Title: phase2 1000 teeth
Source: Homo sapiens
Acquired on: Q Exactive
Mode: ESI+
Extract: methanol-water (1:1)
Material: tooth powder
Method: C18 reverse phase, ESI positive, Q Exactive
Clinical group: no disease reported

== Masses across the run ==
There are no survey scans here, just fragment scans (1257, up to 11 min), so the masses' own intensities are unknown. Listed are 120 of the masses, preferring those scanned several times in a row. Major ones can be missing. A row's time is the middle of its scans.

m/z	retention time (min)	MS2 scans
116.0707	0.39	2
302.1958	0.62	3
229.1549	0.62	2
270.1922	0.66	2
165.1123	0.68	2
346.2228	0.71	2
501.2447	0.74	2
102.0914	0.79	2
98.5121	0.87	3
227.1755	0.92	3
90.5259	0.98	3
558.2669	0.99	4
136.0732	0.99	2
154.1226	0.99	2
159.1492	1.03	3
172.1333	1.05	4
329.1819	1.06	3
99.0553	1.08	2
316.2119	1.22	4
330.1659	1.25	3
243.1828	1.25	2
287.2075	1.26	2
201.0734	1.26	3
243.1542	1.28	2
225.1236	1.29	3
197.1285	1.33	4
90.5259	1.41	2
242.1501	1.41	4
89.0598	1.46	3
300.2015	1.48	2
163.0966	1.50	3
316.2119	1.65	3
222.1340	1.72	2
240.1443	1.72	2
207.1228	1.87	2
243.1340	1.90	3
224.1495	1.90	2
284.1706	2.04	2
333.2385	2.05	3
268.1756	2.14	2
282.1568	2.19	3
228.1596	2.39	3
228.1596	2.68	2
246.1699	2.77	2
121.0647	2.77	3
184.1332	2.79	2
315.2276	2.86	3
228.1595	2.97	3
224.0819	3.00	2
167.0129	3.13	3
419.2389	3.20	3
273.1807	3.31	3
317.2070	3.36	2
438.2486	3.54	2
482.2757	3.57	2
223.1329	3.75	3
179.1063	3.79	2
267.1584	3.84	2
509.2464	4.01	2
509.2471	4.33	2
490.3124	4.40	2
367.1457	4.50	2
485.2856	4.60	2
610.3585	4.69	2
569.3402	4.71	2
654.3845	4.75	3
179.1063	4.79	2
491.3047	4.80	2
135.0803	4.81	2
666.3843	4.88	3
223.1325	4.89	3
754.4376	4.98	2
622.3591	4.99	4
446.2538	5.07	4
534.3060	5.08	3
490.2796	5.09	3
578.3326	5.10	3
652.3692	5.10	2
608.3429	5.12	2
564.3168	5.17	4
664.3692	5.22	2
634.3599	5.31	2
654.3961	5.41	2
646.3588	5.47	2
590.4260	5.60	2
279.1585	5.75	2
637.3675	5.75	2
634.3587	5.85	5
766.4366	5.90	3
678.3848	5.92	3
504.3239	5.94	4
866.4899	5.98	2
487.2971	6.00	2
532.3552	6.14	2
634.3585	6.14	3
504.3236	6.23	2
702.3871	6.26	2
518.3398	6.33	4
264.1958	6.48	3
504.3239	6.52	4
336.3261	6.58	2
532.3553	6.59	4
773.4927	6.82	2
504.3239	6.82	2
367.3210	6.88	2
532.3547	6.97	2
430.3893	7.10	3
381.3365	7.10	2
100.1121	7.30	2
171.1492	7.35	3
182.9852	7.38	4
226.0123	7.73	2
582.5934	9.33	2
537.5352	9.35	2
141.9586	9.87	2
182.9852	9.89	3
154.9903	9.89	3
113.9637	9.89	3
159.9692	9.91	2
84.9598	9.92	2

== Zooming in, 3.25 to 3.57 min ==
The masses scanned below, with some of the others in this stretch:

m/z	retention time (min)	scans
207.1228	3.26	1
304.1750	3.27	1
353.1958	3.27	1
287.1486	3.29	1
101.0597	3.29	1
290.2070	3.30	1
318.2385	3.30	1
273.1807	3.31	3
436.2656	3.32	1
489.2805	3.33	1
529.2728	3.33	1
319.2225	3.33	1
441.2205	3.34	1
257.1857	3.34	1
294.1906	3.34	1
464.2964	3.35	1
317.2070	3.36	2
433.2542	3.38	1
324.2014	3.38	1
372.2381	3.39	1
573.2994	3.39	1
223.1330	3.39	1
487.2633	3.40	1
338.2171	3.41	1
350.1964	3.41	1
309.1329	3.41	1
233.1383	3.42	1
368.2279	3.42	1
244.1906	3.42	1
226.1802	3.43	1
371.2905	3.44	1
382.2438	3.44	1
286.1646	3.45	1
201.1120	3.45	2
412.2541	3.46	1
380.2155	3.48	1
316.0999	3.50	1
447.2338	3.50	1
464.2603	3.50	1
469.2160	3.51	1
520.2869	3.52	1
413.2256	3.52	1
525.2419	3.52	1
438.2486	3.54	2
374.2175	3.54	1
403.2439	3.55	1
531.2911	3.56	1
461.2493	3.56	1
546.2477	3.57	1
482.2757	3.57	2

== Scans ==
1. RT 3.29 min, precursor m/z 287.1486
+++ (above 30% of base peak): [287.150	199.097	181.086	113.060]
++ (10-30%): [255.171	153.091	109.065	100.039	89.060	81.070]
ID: Ion formula probably C14H23O6+. This spectrum alone may not be enough to confirm it.
Chance of each structure for C14H22O6 [M+H]+: C=C(C)C(=O)OCCOCCOCCOC(=O)C(=C)C: 0.37; other: 0.63
Annotated peaks: 81.070 = C6H9+; 89.060 = C4H9O2+; 109.065 = C7H9O+; 113.060 = C6H9O2+; 153.091 = C9H13O2+; 181.086 = C10H13O3+; 199.097 = C10H15O4+; 287.150 = C14H23O6+ precursor

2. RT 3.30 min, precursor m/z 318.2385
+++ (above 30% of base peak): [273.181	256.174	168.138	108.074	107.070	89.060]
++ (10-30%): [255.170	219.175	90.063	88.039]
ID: Losses from the precursor: C2H7N to 273.181. Small ions: 168.138 C10H18NO+, 107.070 C4H11O3+, 89.060 C4H9O2+, 88.039 C3H6NO2+.

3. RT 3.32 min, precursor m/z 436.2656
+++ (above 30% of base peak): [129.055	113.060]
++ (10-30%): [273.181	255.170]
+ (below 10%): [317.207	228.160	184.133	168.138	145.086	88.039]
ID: Likely formula C19H34N2O8 ([M+NH4]+, ion C19H38N3O8+).
Annotated peaks: 113.060 = C6H9O2+; 129.055 = C6H9O3+; 168.138 = C10H18NO+; 228.160 = C12H22NO3+; 255.170 = C13H23N2O3+; 273.181 = C13H25N2O4+; 317.207 = C15H29N2O5+

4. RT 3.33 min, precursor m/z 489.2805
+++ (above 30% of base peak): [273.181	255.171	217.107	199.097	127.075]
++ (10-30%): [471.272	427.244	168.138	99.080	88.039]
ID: Likely formula C23H40N2O9 ([M+H]+, ion C23H41N2O9+).
Annotated peaks: 88.039 = C3H6NO2+; 99.080 = C6H11O+; 127.075 = C7H11O2+; 168.138 = C10H18NO+; 199.097 = C10H15O4+; 217.107 = C10H17O5+; 255.171 = C13H23N2O3+; 273.181 = C13H25N2O4+; 427.244 = C21H35N2O7+; 471.272 = C23H39N2O8+

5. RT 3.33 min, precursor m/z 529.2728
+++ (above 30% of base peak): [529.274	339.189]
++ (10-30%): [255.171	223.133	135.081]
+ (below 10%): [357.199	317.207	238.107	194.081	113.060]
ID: Small ions: 135.081 C9H11O+, 113.060 C6H9O2+.

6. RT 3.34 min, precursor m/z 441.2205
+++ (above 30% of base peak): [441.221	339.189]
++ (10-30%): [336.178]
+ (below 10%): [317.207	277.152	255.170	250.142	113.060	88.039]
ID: Comes out with scan 3, and together they fit one molecule, C19H34N2O8, as [M+NH4]+ there and [M+Na]+ here. So this ion is probably C19H34N2NaO8+.
Annotated peaks: 255.170 = C13H23N2O3+; 317.207 = C15H29N2O5+; 336.178 = C16H27NNaO5+; 339.189 = C15H28N2NaO5+; 441.221 = C19H34N2NaO8+ precursor

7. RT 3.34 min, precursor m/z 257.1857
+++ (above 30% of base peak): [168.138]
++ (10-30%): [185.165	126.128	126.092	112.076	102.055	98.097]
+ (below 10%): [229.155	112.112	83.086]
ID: Likely formula C13H24N2O3 ([M+H]+, ion C13H25N2O3+).
Annotated peaks: 83.086 = C6H11+; 98.097 = C6H12N+; 102.055 = C4H8NO2+; 112.076 = C6H10NO+; 112.112 = C7H14N+; 126.092 = C7H12NO+; 126.128 = C8H16N+; 168.138 = C10H18NO+; 185.165 = C10H21N2O+; 229.155 = C11H21N2O3+

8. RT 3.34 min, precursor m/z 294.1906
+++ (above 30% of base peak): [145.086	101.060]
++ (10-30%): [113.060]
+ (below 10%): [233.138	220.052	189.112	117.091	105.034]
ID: Ion formula probably C13H28NO6+.
Annotated peaks: 101.060 = C5H9O2+; 113.060 = C6H9O2+; 145.086 = C7H13O3+

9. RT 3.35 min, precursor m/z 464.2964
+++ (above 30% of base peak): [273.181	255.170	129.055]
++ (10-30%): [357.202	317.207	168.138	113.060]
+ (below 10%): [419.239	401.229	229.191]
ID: Ranked ion formulas (unconfirmed): C21H42N3O8+, score 0.13. Small ions: 113.060 C6H9O2+.

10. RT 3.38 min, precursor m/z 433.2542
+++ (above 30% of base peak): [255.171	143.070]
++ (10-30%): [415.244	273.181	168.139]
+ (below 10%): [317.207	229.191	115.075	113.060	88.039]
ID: Likely formula C20H36N2O8 ([M+H]+, ion C20H37N2O8+).
Annotated peaks: 88.039 = C3H6NO2+; 115.075 = C6H11O2+; 143.070 = C7H11O3+; 168.139 = C10H18NO+; 255.171 = C13H23N2O3+; 273.181 = C13H25N2O4+; 317.207 = C15H29N2O5+; 415.244 = C20H35N2O7+

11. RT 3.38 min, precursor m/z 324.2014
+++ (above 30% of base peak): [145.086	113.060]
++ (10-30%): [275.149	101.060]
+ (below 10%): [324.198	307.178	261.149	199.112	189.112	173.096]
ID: Likely formula C14H26O7 ([M+NH4]+, ion C14H30NO7+).
Annotated peaks: 101.060 = C5H9O2+; 113.060 = C6H9O2+; 145.086 = C7H13O3+; 275.149 = C13H23O6+

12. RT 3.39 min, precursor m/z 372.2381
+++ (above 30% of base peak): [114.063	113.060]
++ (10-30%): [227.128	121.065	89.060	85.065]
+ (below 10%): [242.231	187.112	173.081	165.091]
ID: Likely formula C19H30O6 ([M+NH4]+, ion C19H34NO6+).
Annotated peaks: 85.065 = C5H9O+; 89.060 = C4H9O2+; 113.060 = C6H9O2+; 121.065 = C8H9O+; 165.091 = C10H13O2+; 173.081 = C8H13O4+; 187.112 = C13H15O+; 227.128 = C12H19O4+

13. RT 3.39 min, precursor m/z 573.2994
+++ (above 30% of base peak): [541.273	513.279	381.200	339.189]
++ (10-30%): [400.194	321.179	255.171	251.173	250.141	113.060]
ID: Losses from the precursor: CH4O to 541.273, C2H4O2 to 513.279. Small ions: 113.060 C6H9O2+.

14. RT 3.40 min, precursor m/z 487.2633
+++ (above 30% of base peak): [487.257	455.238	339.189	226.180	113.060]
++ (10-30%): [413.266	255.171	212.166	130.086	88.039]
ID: Ranked ion formulas (unconfirmed): C23H39N2O9+, score 0.30; C27H39N2O4S+, score 0.14. Losses from the precursor: CH4O to 455.238. Small ions: 130.086 C6H12NO2+, 113.060 C6H9O2+, 88.039 C3H6NO2+.

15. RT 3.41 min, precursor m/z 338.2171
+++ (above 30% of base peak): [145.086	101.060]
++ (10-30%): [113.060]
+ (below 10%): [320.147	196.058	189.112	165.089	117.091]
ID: Ranked ion formulas (unconfirmed): C15H32NO7+, score 0.88. If C15H32NO7+: fragments: 189.112 C9H17O4+, 145.086 C7H13O3+, 113.060 C6H9O2+, 101.060 C5H9O2+.

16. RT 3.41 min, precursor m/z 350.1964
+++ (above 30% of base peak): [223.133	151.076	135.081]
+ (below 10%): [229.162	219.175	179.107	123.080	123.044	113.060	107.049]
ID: Ion formula probably C19H28NO5+.
Annotated peaks: 113.060 = C6H9O2+; 135.081 = C9H11O+; 151.076 = C9H11O2+; 223.133 = C13H19O3+

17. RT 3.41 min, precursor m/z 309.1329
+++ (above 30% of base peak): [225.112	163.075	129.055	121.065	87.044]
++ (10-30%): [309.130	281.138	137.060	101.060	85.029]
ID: Ranked ion formulas (unconfirmed): C16H21O6+, score 0.87. Top candidate: [M+H]+ of C16H20O6. If C16H21O6+: assigned product ions: 281.138 C15H21O5+, 225.112 C12H17O4+, 163.075 C10H11O2+, 137.060 C8H9O2+, 129.055 C6H9O3+, 121.065 C8H9O+, 101.060 C5H9O2+, 87.044 C4H7O2+, 85.029 C4H5O2+. Losses from the precursor: CO to 281.138, C6H10O4 to 163.075.

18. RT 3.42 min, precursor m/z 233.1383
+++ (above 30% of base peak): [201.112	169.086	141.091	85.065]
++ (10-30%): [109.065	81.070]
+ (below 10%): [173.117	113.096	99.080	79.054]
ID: Likely formula C11H20O5 ([M+H]+, ion C11H21O5+).
Annotated peaks: 81.070 = C6H9+; 85.065 = C5H9O+; 109.065 = C7H9O+; 113.096 = C7H13O+; 141.091 = C8H13O2+; 169.086 = C9H13O3+; 201.112 = C10H17O4+

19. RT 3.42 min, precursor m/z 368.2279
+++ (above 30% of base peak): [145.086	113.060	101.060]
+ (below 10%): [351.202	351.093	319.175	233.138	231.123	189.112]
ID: Ion formula probably C16H34NO8+. Another ion of the same compound would help confirm this.
Annotated peaks: 101.060 = C5H9O2+; 113.060 = C6H9O2+; 145.086 = C7H13O3+; 189.112 = C9H17O4+; 319.175 = C15H27O7+

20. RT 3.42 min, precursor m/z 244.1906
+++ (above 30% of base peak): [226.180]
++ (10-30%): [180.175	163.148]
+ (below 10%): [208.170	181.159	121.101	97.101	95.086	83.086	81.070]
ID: Likely formula C13H25NO3 ([M+H]+, ion C13H26NO3+). Likely class: Fatty Acyls.
Chance of each structure for C13H25NO3 [M+H]+: 13-amino-13-oxotridecanoic acid, NC(=O)CCCCCCCCCCCC(=O)O (in silico): 0.21; other: 0.79
Annotated peaks: 81.070 = C6H9+; 83.086 = C6H11+; 95.086 = C7H11+; 97.101 = C7H13+; 121.101 = C9H13+; 163.148 = C12H19+; 180.175 = C12H22N+; 181.159 = C12H21O+; 208.170 = C13H22NO+; 226.180 = C13H24NO2+

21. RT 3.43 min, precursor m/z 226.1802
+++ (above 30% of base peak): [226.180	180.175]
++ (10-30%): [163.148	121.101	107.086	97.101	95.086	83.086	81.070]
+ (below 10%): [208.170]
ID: Elutes with scan 20, and together they fit one molecule, C13H25NO3, as [M+H]+ there and [M+H-H2O]+ here. That would make the ion C13H24NO2+.
Annotated peaks: 81.070 = C6H9+; 83.086 = C6H11+; 95.086 = C7H11+; 97.101 = C7H13+; 107.086 = C8H11+; 121.101 = C9H13+; 163.148 = C12H19+; 180.175 = C12H22N+; 208.170 = C13H22NO+; 226.180 = C13H24NO2+ precursor

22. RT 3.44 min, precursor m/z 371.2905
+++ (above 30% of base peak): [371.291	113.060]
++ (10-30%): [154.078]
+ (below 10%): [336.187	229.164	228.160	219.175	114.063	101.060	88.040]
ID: Ion formula probably C20H39N2O4+.
Annotated peaks: 88.040 = C3H6NO2+; 101.060 = C5H9O2+; 113.060 = C6H9O2+; 154.078 = C12H10+•; 228.160 = C12H22NO3+; 371.291 = C20H39N2O4+ precursor

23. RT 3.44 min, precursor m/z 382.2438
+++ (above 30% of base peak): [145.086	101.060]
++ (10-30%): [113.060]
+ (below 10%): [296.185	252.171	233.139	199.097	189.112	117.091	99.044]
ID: Ion formula probably C17H36NO8+.
Annotated peaks: 101.060 = C5H9O2+; 113.060 = C6H9O2+; 145.086 = C7H13O3+; 189.112 = C9H17O4+

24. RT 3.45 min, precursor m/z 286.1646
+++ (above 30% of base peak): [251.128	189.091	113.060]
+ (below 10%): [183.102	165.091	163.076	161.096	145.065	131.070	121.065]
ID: Ion formula probably C14H24NO5+.
Annotated peaks: 113.060 = C6H9O2+; 121.065 = C8H9O+; 131.070 = C6H11O3+; 145.065 = C10H9O+; 165.091 = C10H13O2+; 183.102 = C10H15O3+; 189.091 = C12H13O2+; 251.128 = C14H19O4+

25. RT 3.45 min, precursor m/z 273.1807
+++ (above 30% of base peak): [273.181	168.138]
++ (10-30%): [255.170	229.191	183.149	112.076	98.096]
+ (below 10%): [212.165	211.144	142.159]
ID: The ion is C13H25N2O4+.
Annotated peaks: 98.096 = C6H12N+; 112.076 = C6H10NO+; 142.159 = C9H20N+; 168.138 = C10H18NO+; 183.149 = C10H19N2O+; 211.144 = C11H19N2O2+; 212.165 = C12H22NO2+; 229.191 = C12H25N2O2+; 255.170 = C13H23N2O3+; 273.181 = C13H25N2O4+ precursor

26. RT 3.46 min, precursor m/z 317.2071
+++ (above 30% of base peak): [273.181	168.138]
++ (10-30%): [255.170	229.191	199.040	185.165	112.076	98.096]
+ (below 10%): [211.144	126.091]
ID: Likely formula C15H28N2O5 ([M+H]+, ion C15H29N2O5+). Likely class: Carboxylic acids and derivatives.
Annotated peaks: 98.096 = C6H12N+; 112.076 = C6H10NO+; 126.091 = C7H12NO+; 168.138 = C10H18NO+; 185.165 = C10H21N2O+; 211.144 = C11H19N2O2+; 229.191 = C12H25N2O2+; 255.170 = C13H23N2O3+; 273.181 = C13H25N2O4+

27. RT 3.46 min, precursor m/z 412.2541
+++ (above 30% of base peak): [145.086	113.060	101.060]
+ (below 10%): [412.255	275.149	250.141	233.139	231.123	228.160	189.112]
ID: Ranked ion formulas (unconfirmed): C18H38NO9+, score 0.88. Top candidate: [M+NH4]+ of C18H34O9. If C18H38NO9+: fragments: 189.112 C9H17O4+, 145.086 C7H13O3+, 113.060 C6H9O2+, 101.060 C5H9O2+.

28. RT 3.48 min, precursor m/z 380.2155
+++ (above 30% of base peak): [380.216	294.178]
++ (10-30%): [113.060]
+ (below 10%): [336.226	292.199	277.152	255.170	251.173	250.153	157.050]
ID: Ion formula probably C17H31N3NaO5+.
Annotated peaks: 113.060 = C6H9O2+; 251.173 = C12H24N2NaO2+; 255.170 = C13H23N2O3+; 292.199 = C14H27N3NaO2+; 294.178 = C13H25N3NaO3+; 336.226 = C16H31N3NaO3+; 380.216 = C17H31N3NaO5+ precursor

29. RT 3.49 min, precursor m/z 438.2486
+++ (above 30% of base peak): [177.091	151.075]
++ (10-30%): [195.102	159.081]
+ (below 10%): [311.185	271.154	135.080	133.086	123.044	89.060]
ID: Likely formula C23H32O7 ([M+NH4]+, ion C23H36NO7+).
Annotated peaks: 89.060 = C4H9O2+; 135.080 = C9H11O+; 151.075 = C9H11O2+; 159.081 = C11H11O+; 177.091 = C11H13O2+; 195.102 = C11H15O3+; 271.154 = C14H23O5+

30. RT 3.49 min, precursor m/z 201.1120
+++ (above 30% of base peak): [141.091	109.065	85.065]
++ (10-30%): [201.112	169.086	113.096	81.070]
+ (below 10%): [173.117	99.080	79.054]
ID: The ion is C10H17O4+.
Annotated peaks: 81.070 = C6H9+; 85.065 = C5H9O+; 99.080 = C6H11O+; 109.065 = C7H9O+; 113.096 = C7H13O+; 141.091 = C8H13O2+; 169.086 = C9H13O3+; 201.112 = C10H17O4+ precursor

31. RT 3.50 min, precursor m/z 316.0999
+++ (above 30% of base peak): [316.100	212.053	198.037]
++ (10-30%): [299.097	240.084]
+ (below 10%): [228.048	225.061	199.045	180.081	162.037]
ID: Likely formula C17H17NO3S ([M+H]+, ion C17H18NO3S+). Likely class: Benzothiazines.
Chance of each structure for C17H17NO3S [M+H]+: 2-hydroxyethyl 3-phenothiazin-10-ylpropanoate, O=C(CCN1c2ccccc2Sc2ccccc21)OCCO: 0.17; other: 0.83
Annotated peaks: 198.037 = C12H8NS+; 212.053 = C13H10NS+; 228.048 = C13H10NOS+; 240.084 = C15H14NS+; 299.097 = C17H17NO2S+•; 316.100 = C17H18NO3S+ precursor

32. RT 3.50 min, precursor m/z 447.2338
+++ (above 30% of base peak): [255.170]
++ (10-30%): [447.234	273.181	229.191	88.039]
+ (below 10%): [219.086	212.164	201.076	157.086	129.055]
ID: Ion formula probably C20H35N2O9+. Likely class: Carboxylic acids and derivatives. Another ion of the same compound would help confirm this.
Annotated peaks: 88.039 = C3H6NO2+; 129.055 = C6H9O3+; 157.086 = C8H13O3+; 201.076 = C9H13O5+; 212.164 = C12H22NO2+; 219.086 = C9H15O6+; 229.191 = C12H25N2O2+; 255.170 = C13H23N2O3+; 273.181 = C13H25N2O4+; 447.234 = C20H35N2O9+ precursor

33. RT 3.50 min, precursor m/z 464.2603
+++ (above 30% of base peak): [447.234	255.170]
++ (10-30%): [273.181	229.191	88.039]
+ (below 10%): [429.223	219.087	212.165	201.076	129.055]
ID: Ion formula probably C20H38N3O9+. Likely class: Carboxylic acids and derivatives. Another ion of the same compound would help confirm this.
Annotated peaks: 88.039 = C3H6NO2+; 129.055 = C6H9O3+; 201.076 = C9H13O5+; 212.165 = C12H22NO2+; 219.087 = C9H15O6+; 229.191 = C12H25N2O2+; 255.170 = C13H23N2O3+; 273.181 = C13H25N2O4+; 429.223 = C20H33N2O8+; 447.234 = C20H35N2O9+

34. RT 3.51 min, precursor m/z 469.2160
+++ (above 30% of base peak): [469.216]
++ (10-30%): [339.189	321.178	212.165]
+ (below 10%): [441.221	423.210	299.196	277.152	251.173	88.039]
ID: Likely formula C20H34N2O9 ([M+Na]+, ion C20H34N2NaO9+). Likely class: Carboxylic acids and derivatives.
Annotated peaks: 88.039 = C3H6NO2+; 212.165 = C12H22NO2+; 251.173 = C12H24N2NaO2+; 277.152 = C13H22N2NaO3+; 299.196 = C15H27N2O4+; 321.178 = C15H26N2NaO4+; 339.189 = C15H28N2NaO5+; 423.210 = C19H32N2NaO7+; 441.221 = C19H34N2NaO8+; 469.216 = C20H34N2NaO9+ precursor

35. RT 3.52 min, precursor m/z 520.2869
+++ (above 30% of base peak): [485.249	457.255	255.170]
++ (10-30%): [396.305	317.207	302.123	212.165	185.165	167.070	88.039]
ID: Ranked ion formulas (unconfirmed): C23H42N3O10+, score 0.20. Losses from the precursor: H2O + NH3 to 485.249, C8H13NO5 to 317.207. Small ions: 88.039 C3H6NO2+.

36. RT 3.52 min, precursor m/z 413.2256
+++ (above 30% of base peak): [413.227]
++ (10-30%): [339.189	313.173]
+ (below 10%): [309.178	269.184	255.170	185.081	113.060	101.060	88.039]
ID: Ion formula probably C18H34N2NaO7+.
Annotated peaks: 88.039 = C3H6NO2+; 101.060 = C5H9O2+; 113.060 = C6H9O2+; 185.081 = C9H13O4+; 255.170 = C13H23N2O3+; 269.184 = C12H26N2NaO3+; 309.178 = C14H26N2NaO4+; 313.173 = C13H26N2NaO5+; 339.189 = C15H28N2NaO5+; 413.227 = C18H34N2NaO7+ precursor

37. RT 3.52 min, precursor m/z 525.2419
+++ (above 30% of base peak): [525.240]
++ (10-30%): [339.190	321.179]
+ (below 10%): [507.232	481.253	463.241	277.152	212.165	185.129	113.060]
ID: Ranked ion formulas (unconfirmed): C23H38N2NaO10+, score 0.25. Losses from the precursor: H2O to 507.232, CO2 to 481.253. Small ions: 113.060 C6H9O2+.

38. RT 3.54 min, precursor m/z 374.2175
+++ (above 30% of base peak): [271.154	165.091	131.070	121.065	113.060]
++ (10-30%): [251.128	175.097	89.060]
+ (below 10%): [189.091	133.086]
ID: Ion formula probably C18H32NO7+.
Annotated peaks: 89.060 = C4H9O2+; 113.060 = C6H9O2+; 121.065 = C8H9O+; 131.070 = C6H11O3+; 133.086 = C6H13O3+; 165.091 = C10H13O2+; 175.097 = C8H15O4+; 189.091 = C12H13O2+; 271.154 = C14H23O5+

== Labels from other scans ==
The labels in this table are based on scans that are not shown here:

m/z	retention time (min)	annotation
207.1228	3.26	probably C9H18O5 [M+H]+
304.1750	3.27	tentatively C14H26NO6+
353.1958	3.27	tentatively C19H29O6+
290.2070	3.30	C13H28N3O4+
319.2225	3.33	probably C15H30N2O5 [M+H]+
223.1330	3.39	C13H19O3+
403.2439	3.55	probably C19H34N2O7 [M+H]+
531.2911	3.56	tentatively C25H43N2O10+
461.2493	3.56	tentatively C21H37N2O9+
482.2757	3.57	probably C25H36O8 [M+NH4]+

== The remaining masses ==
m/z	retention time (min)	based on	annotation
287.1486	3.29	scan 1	tentatively C14H23O6+
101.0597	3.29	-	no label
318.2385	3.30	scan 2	no label
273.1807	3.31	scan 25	C13H25N2O4+
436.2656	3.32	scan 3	probably C19H34N2O8 [M+NH4]+
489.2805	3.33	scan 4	probably C23H40N2O9 [M+H]+
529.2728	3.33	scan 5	no label
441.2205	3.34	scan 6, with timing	probably [M+Na]+ of the molecule that gives 436.2656 (C19H34N2O8)
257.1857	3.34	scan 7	probably C13H24N2O3 [M+H]+
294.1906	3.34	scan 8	tentatively C13H28NO6+
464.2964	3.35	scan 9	no label
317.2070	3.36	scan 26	probably C15H28N2O5 [M+H]+
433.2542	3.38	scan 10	probably C20H36N2O8 [M+H]+
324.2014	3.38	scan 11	probably C14H26O7 [M+NH4]+
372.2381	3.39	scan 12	probably C19H30O6 [M+NH4]+
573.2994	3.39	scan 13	no label
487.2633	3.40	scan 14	no label
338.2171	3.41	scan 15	no label
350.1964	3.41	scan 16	tentatively C19H28NO5+
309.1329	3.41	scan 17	no label
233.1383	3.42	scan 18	probably C11H20O5 [M+H]+
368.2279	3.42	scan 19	tentatively C16H34NO8+
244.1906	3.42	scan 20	probably C13H25NO3 [M+H]+
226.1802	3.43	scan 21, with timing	probably [M+H-H2O]+ of the molecule that gives 244.1906 (C13H25NO3)
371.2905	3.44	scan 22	tentatively C20H39N2O4+
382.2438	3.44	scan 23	tentatively C17H36NO8+
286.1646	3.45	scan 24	tentatively C14H24NO5+
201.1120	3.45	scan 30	C10H17O4+
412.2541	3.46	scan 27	no label
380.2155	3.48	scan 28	tentatively C17H31N3NaO5+
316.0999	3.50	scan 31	probably C17H17NO3S [M+H]+
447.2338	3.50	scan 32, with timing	probably [M+H]+ of the molecule that gives 469.2160 (C20H34N2O9)
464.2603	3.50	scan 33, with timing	probably [M+NH4]+ of the molecule that gives 469.2160 (C20H34N2O9)
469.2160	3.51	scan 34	probably C20H34N2O9 [M+Na]+
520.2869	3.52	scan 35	no label
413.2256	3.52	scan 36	tentatively C18H34N2NaO7+
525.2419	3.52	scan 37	no label
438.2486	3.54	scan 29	probably C23H32O7 [M+NH4]+
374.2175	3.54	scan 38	tentatively C18H32NO7+
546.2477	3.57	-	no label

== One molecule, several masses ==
- At 3.32 min, 2 masses probably come from one molecule, C19H34N2O8: 436.2656 [M+NH4]+ and 441.2205 [M+Na]+.
- At 3.42 min, 2 masses probably come from one molecule, C13H25NO3: 244.1906 [M+H]+ and 226.1802 [M+H-H2O]+.
- At 3.51 min, 3 masses probably come from one molecule, C20H34N2O9: 469.2160 [M+Na]+, 447.2338 [M+H]+ and 464.2603 [M+NH4]+.